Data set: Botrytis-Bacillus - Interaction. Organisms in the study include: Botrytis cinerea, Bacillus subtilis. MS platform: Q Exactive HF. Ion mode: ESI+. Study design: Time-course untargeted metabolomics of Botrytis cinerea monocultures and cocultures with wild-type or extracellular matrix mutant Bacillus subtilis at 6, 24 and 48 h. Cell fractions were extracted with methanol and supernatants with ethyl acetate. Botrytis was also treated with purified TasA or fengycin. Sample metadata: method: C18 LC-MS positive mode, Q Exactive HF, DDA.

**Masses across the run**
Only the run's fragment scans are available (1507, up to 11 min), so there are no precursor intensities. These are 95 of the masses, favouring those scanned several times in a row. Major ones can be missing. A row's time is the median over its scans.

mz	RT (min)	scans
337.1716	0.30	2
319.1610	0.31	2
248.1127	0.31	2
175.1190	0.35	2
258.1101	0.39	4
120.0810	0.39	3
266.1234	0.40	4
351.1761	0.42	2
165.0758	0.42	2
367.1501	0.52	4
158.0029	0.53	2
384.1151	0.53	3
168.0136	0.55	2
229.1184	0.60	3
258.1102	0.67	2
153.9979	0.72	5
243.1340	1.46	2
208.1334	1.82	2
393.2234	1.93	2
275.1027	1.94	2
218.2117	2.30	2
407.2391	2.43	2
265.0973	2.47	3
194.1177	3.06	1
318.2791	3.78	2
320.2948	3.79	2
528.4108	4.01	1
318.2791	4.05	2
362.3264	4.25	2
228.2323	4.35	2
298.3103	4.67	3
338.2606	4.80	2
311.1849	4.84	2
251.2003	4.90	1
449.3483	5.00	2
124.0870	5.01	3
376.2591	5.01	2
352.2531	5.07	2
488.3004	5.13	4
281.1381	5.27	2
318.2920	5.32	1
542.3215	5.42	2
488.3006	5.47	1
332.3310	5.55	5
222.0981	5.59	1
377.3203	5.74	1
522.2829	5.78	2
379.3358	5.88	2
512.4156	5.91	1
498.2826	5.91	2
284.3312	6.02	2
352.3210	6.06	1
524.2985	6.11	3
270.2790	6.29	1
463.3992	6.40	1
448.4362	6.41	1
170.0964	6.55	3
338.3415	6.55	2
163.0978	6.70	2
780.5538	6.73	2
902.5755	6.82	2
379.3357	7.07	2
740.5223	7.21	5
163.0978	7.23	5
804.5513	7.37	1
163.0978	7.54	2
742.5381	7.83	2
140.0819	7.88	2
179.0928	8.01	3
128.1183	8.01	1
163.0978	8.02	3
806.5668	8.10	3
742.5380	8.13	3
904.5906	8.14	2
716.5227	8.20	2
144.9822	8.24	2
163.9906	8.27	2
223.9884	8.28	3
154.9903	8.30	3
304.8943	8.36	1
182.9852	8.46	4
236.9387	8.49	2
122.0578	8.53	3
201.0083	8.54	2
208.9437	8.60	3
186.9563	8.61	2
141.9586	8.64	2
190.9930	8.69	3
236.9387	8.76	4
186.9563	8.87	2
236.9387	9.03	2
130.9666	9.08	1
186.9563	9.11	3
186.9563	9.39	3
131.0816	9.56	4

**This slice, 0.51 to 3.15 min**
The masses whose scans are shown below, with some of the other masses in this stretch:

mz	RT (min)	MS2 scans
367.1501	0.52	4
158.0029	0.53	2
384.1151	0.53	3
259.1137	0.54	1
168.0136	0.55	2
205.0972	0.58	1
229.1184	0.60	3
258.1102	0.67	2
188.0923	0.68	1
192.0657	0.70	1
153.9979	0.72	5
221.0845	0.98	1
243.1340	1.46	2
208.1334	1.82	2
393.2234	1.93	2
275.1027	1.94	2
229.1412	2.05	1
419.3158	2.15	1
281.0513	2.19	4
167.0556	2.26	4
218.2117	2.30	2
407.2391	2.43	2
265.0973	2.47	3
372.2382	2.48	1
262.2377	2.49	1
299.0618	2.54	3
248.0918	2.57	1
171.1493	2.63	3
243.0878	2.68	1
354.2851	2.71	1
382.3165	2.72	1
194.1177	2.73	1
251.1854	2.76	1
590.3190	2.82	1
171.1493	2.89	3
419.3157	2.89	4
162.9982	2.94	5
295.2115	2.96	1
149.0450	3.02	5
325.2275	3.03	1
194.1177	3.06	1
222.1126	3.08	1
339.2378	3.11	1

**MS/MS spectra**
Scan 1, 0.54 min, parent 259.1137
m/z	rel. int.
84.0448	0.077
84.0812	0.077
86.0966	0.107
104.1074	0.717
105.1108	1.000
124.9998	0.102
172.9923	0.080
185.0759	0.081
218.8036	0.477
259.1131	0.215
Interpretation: The ion is C8H21NO6P+. The selected precursor is its M+1 isotope peak.

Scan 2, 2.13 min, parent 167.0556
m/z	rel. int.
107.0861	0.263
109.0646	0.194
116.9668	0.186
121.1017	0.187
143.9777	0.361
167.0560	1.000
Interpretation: Reads as inorganic or metal-containing ion. This scan alone may not settle the call.

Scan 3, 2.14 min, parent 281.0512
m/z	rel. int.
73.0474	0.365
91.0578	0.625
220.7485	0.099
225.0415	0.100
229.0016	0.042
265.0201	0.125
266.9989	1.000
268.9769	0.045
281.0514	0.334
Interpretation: Reads as siloxane background ion.

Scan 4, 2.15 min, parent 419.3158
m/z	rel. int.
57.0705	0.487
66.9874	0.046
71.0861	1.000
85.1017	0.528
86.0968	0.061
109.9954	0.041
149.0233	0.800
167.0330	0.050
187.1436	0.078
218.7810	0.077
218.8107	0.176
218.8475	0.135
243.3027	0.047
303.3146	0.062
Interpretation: C26H43O4+; most likely C26H42O4 as [M+H]+. No structure assigned. Class: Benzene and substituted derivatives.
Peaks: 57.0705 C4H9+ | 71.0861 C5H11+ | 85.1017 C6H13+ | 149.0233 C8H5O3+

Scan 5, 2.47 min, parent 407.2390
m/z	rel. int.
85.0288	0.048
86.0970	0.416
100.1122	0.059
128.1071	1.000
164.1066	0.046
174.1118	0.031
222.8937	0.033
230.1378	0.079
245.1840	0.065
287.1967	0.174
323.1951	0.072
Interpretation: Ion formula probably C18H35N2O8+. Another ion of the same compound would help confirm this.
Peaks: 85.0288 C4H5O2+ | 86.0970 C5H12N+ | 100.1122 C6H14N+ | 128.1071 C7H14NO+ | 164.1066 C10H14NO+ | 287.1967 C14H27N2O4+

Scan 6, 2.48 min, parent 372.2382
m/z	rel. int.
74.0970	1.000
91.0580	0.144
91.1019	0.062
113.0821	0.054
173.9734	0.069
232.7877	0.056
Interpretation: Ion formula probably C19H34NO6+.
Peaks: 74.0970 C4H12N+

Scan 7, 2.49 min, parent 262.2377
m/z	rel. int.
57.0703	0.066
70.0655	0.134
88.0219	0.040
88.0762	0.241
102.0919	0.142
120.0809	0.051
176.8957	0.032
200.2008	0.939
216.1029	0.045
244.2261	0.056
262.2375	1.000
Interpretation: Tentatively 2-[2-(2-hydroxyethoxy)ethyl-octylamino]ethanol, CCCCCCCCN(CCO)CCOCCO (C14H31NO3, [M+H]+). Class: Organonitrogen compounds.
Peaks: 57.0703 C4H9+ | 70.0655 C4H8N+ | 88.0762 C4H10NO+ | 102.0919 C5H12NO+ | 200.2008 C12H26NO+ (C2H6O2 lost) | 262.2375 C14H32NO3+ precursor
Ranked candidates for C14H31NO3 [M+H]+: 2-[2-(2-hydroxyethoxy)ethyl-octylamino]ethanol, CCCCCCCCN(CCO)CCOCCO 0.70 | something else 0.30

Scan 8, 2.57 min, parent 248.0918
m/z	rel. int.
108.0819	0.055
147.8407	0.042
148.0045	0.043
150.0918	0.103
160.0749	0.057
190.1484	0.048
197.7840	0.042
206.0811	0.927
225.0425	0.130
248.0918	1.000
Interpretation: C13H14NO4+; most likely C13H13NO4 as [M+H]+. No structure assigned. This scan alone may not settle the call.
Peaks: 108.0819 C7H10N+ | 150.0918 C9H12NO+ (C4H2O3 lost) | 206.0811 C11H12NO3+ (C2H2O lost) | 248.0918 C13H14NO4+ precursor

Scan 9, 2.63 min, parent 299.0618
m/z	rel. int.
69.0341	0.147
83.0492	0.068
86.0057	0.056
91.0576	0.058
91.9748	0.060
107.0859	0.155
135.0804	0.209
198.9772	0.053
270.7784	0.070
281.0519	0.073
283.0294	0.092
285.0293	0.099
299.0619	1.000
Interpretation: Ion formula probably C12H16N2O3PS+. This scan alone may not settle the call.

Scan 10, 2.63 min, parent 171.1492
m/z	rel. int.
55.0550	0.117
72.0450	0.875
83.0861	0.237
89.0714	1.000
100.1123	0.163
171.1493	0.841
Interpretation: C9H19N2O+; most likely C9H18N2O as [M+H]+. No structure assigned.
Peaks: 55.0550 C4H7+ | 72.0450 C3H6NO+ (C6H13N lost) | 83.0861 C6H11+ (C3H8N2O lost) | 89.0714 C3H9N2O+ (C6H10 lost) | 100.1123 C6H14N+ (C3H5NO lost) | 171.1493 C9H19N2O+ precursor
Ranked candidates for C9H18N2O [M+H]+: 3-Cyclohexyl-1,1-dimethylurea, CN(C)C(=O)NC1CCCCC1 0.28 | something else 0.72

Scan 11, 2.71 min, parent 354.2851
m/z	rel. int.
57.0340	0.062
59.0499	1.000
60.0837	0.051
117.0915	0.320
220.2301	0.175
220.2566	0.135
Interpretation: C17H40NO6+; most likely C17H36O6 as [M+NH4]+. No structure assigned.
Peaks: 57.0340 C3H5O+ | 59.0499 C3H7O+ | 117.0915 C6H13O2+
Ranked candidates for C17H36O6 [M+NH4]+: CCOCC(C)OCC(C)OCC(C)OCC(C)OCC(C)O 0.46 | CCOC(C)COC(C)COC(C)COC(C)COC(C)CO 0.29 | something else 0.25

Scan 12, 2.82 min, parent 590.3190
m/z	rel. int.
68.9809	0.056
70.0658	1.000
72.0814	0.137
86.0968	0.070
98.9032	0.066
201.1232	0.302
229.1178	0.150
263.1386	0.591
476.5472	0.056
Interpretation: Tentatively CC(C)CC(N)C(=O)NC(C(=O)NC(Cc1ccccc1)C(=O)N1CCCC1C(=O)NC(CC(=O)O)C(=O)O)C(C)C or a related isomer (C29H43N5O8, [M+H]+).
Peaks: 70.0658 C4H8N+ | 72.0814 C4H10N+ | 86.0968 C5H12N+ | 201.1232 C9H17N2O3+ | 229.1178 C8H15N5O3+• | 263.1386 C12H17N5O2+•

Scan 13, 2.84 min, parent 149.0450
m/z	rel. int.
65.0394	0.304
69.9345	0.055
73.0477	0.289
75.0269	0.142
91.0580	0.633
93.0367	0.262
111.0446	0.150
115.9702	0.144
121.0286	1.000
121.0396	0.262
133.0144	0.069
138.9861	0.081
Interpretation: Small ions: 121.0396 C6H5N2O+, 111.0446 C6H7O2+. No formula scored well. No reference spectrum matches.

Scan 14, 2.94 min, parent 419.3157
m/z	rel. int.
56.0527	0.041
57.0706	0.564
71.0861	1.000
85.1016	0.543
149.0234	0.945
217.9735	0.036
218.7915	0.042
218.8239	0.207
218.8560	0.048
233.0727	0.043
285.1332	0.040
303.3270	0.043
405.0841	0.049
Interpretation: C26H43O4+; most likely C26H42O4 as [M+H]+. No structure assigned.
Peaks: 57.0706 C4H9+ | 71.0861 C5H11+ | 85.1016 C6H13+ | 149.0234 C8H5O3+

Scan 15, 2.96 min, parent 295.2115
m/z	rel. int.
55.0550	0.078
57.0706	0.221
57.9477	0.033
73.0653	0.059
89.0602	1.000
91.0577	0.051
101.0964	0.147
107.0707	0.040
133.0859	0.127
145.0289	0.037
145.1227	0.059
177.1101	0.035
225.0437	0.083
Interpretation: Tentatively 2-[2-[2-[2-(2-butoxyethoxy)ethoxy]ethoxy]ethoxy]ethanol, CCCCOCCOCCOCCOCCOCCO (C14H30O6, [M+H]+). Class: Organooxygen compounds.
Peaks: 55.0550 C4H7+ | 57.0706 C4H9+ | 73.0653 C4H9O+ | 89.0602 C4H9O2+ | 101.0964 C6H13O+ | 133.0859 C6H13O3+ | 145.1227 C8H17O2+
Ranked candidates for C14H30O6 [M+H]+: 2-[2-[2-[2-(2-butoxyethoxy)ethoxy]ethoxy]ethoxy]ethanol, CCCCOCCOCCOCCOCCOCCO 0.66 | something else 0.34

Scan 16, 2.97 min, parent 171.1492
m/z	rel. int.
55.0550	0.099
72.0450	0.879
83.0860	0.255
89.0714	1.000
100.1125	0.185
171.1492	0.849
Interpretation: C9H19N2O+; most likely C9H18N2O as [M+H]+. No structure assigned.
Peaks: 55.0550 C4H7+ | 72.0450 C3H6NO+ (C6H13N lost) | 83.0860 C6H11+ (C3H8N2O lost) | 89.0714 C3H9N2O+ (C6H10 lost) | 100.1125 C6H14N+ (C3H5NO lost) | 171.1492 C9H19N2O+ precursor
Ranked candidates for C9H18N2O [M+H]+: 3-Cyclohexyl-1,1-dimethylurea, CN(C)C(=O)NC1CCCCC1 0.28 | something else 0.72

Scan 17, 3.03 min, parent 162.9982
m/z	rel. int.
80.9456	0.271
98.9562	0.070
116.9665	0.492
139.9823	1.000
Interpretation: Reads as inorganic or metal-containing ion.

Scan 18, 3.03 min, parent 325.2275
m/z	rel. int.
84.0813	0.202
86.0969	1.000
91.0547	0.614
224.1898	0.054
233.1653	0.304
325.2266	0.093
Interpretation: The ion is C21H29N2O+. Class: Carboxylic acids and derivatives.
Peaks: 84.0813 C5H10N+ | 86.0969 C5H12N+ | 91.0547 C7H7+ | 233.1653 C14H21N2O+ (C7H8 lost) | 325.2266 C21H29N2O+ precursor

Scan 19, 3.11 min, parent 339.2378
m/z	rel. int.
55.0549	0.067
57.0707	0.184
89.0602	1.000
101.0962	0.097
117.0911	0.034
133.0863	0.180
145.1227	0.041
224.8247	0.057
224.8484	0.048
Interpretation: Likely CCCCOCCOCCOCCOCCOCCOCCO (C16H34O7, [M+H]+). Class: Organooxygen compounds.
Peaks: 55.0549 C4H7+ | 57.0707 C4H9+ from *CCCC | 89.0602 C4H9O2+ from *CCOCCO | 101.0962 C6H13O+ from *CCOCCCC | 133.0863 C6H13O3+ from *CCOCCOCCO | 145.1227 C8H17O2+ from *CCOCCOCCCC
Ranked candidates for C16H34O7 [M+H]+: CCCCOCCOCCOCCOCCOCCOCCO 0.71 | something else 0.29

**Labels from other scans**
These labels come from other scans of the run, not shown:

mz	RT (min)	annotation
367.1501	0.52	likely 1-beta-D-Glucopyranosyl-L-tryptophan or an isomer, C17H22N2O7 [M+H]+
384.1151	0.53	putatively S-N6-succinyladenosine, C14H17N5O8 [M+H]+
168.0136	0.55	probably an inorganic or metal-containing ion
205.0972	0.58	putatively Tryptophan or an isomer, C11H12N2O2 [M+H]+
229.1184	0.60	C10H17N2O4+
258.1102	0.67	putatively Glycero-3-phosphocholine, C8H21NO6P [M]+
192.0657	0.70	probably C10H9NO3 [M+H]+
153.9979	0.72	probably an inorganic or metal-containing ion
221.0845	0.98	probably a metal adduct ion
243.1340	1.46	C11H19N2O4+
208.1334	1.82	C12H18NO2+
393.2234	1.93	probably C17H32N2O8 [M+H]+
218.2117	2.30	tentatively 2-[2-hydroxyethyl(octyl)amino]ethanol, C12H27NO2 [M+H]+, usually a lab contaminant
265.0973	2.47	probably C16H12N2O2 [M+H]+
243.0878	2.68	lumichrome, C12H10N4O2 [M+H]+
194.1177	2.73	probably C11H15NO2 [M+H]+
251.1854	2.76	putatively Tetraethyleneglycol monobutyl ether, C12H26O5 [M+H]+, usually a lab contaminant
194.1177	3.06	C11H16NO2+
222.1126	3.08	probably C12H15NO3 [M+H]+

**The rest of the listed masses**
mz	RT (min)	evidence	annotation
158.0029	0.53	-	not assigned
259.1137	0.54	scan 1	perhaps an isotope peak of C8H21NO6P+
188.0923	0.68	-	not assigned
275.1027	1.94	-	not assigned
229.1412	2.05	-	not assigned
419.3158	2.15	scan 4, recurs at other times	probably C26H42O4 [M+H]+ (perhaps background, or a peak's tail)
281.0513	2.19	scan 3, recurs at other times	probably a siloxane background ion (perhaps background, or a peak's tail)
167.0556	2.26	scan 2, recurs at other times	probably an inorganic or metal-containing ion (perhaps background, or a peak's tail)
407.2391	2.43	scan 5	tentatively C18H35N2O8+
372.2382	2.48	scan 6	tentatively C19H34NO6+
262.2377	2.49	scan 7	tentatively 2-[2-(2-hydroxyethoxy)ethyl-octylamino]ethanol, C14H31NO3 [M+H]+, usually a lab contaminant
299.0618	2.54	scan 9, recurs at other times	tentatively C12H16N2O3PS+ (perhaps background, or a peak's tail)
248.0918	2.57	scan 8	probably C13H13NO4 [M+H]+
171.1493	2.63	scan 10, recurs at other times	probably C9H18N2O [M+H]+ (perhaps background, or a peak's tail)
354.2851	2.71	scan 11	probably C17H36O6 [M+NH4]+
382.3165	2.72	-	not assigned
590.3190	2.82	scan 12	tentatively CC(C)CC(N)C(=O)NC(C(=O)NC(Cc1ccccc1)C(=O)N1CCCC1C(=O)NC(CC(=O)O)C(=O)O)C(C)C or an isomer, C29H43N5O8 [M+H]+
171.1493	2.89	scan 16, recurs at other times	probably C9H18N2O [M+H]+ (perhaps background, or a peak's tail)
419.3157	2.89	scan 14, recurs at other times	probably C26H42O4 [M+H]+ (perhaps background, or a peak's tail)
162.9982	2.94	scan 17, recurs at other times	probably an inorganic or metal-containing ion (perhaps background, or a peak's tail)
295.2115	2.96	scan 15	tentatively 2-[2-[2-[2-(2-butoxyethoxy)ethoxy]ethoxy]ethoxy]ethanol, C14H30O6 [M+H]+, usually a lab contaminant
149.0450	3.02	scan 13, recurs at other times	not assigned (perhaps background, or a peak's tail)
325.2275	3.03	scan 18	C21H29N2O+
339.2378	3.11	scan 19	likely CCCCOCCOCCOCCOCCOCCOCCO, C16H34O7 [M+H]+, usually a lab contaminant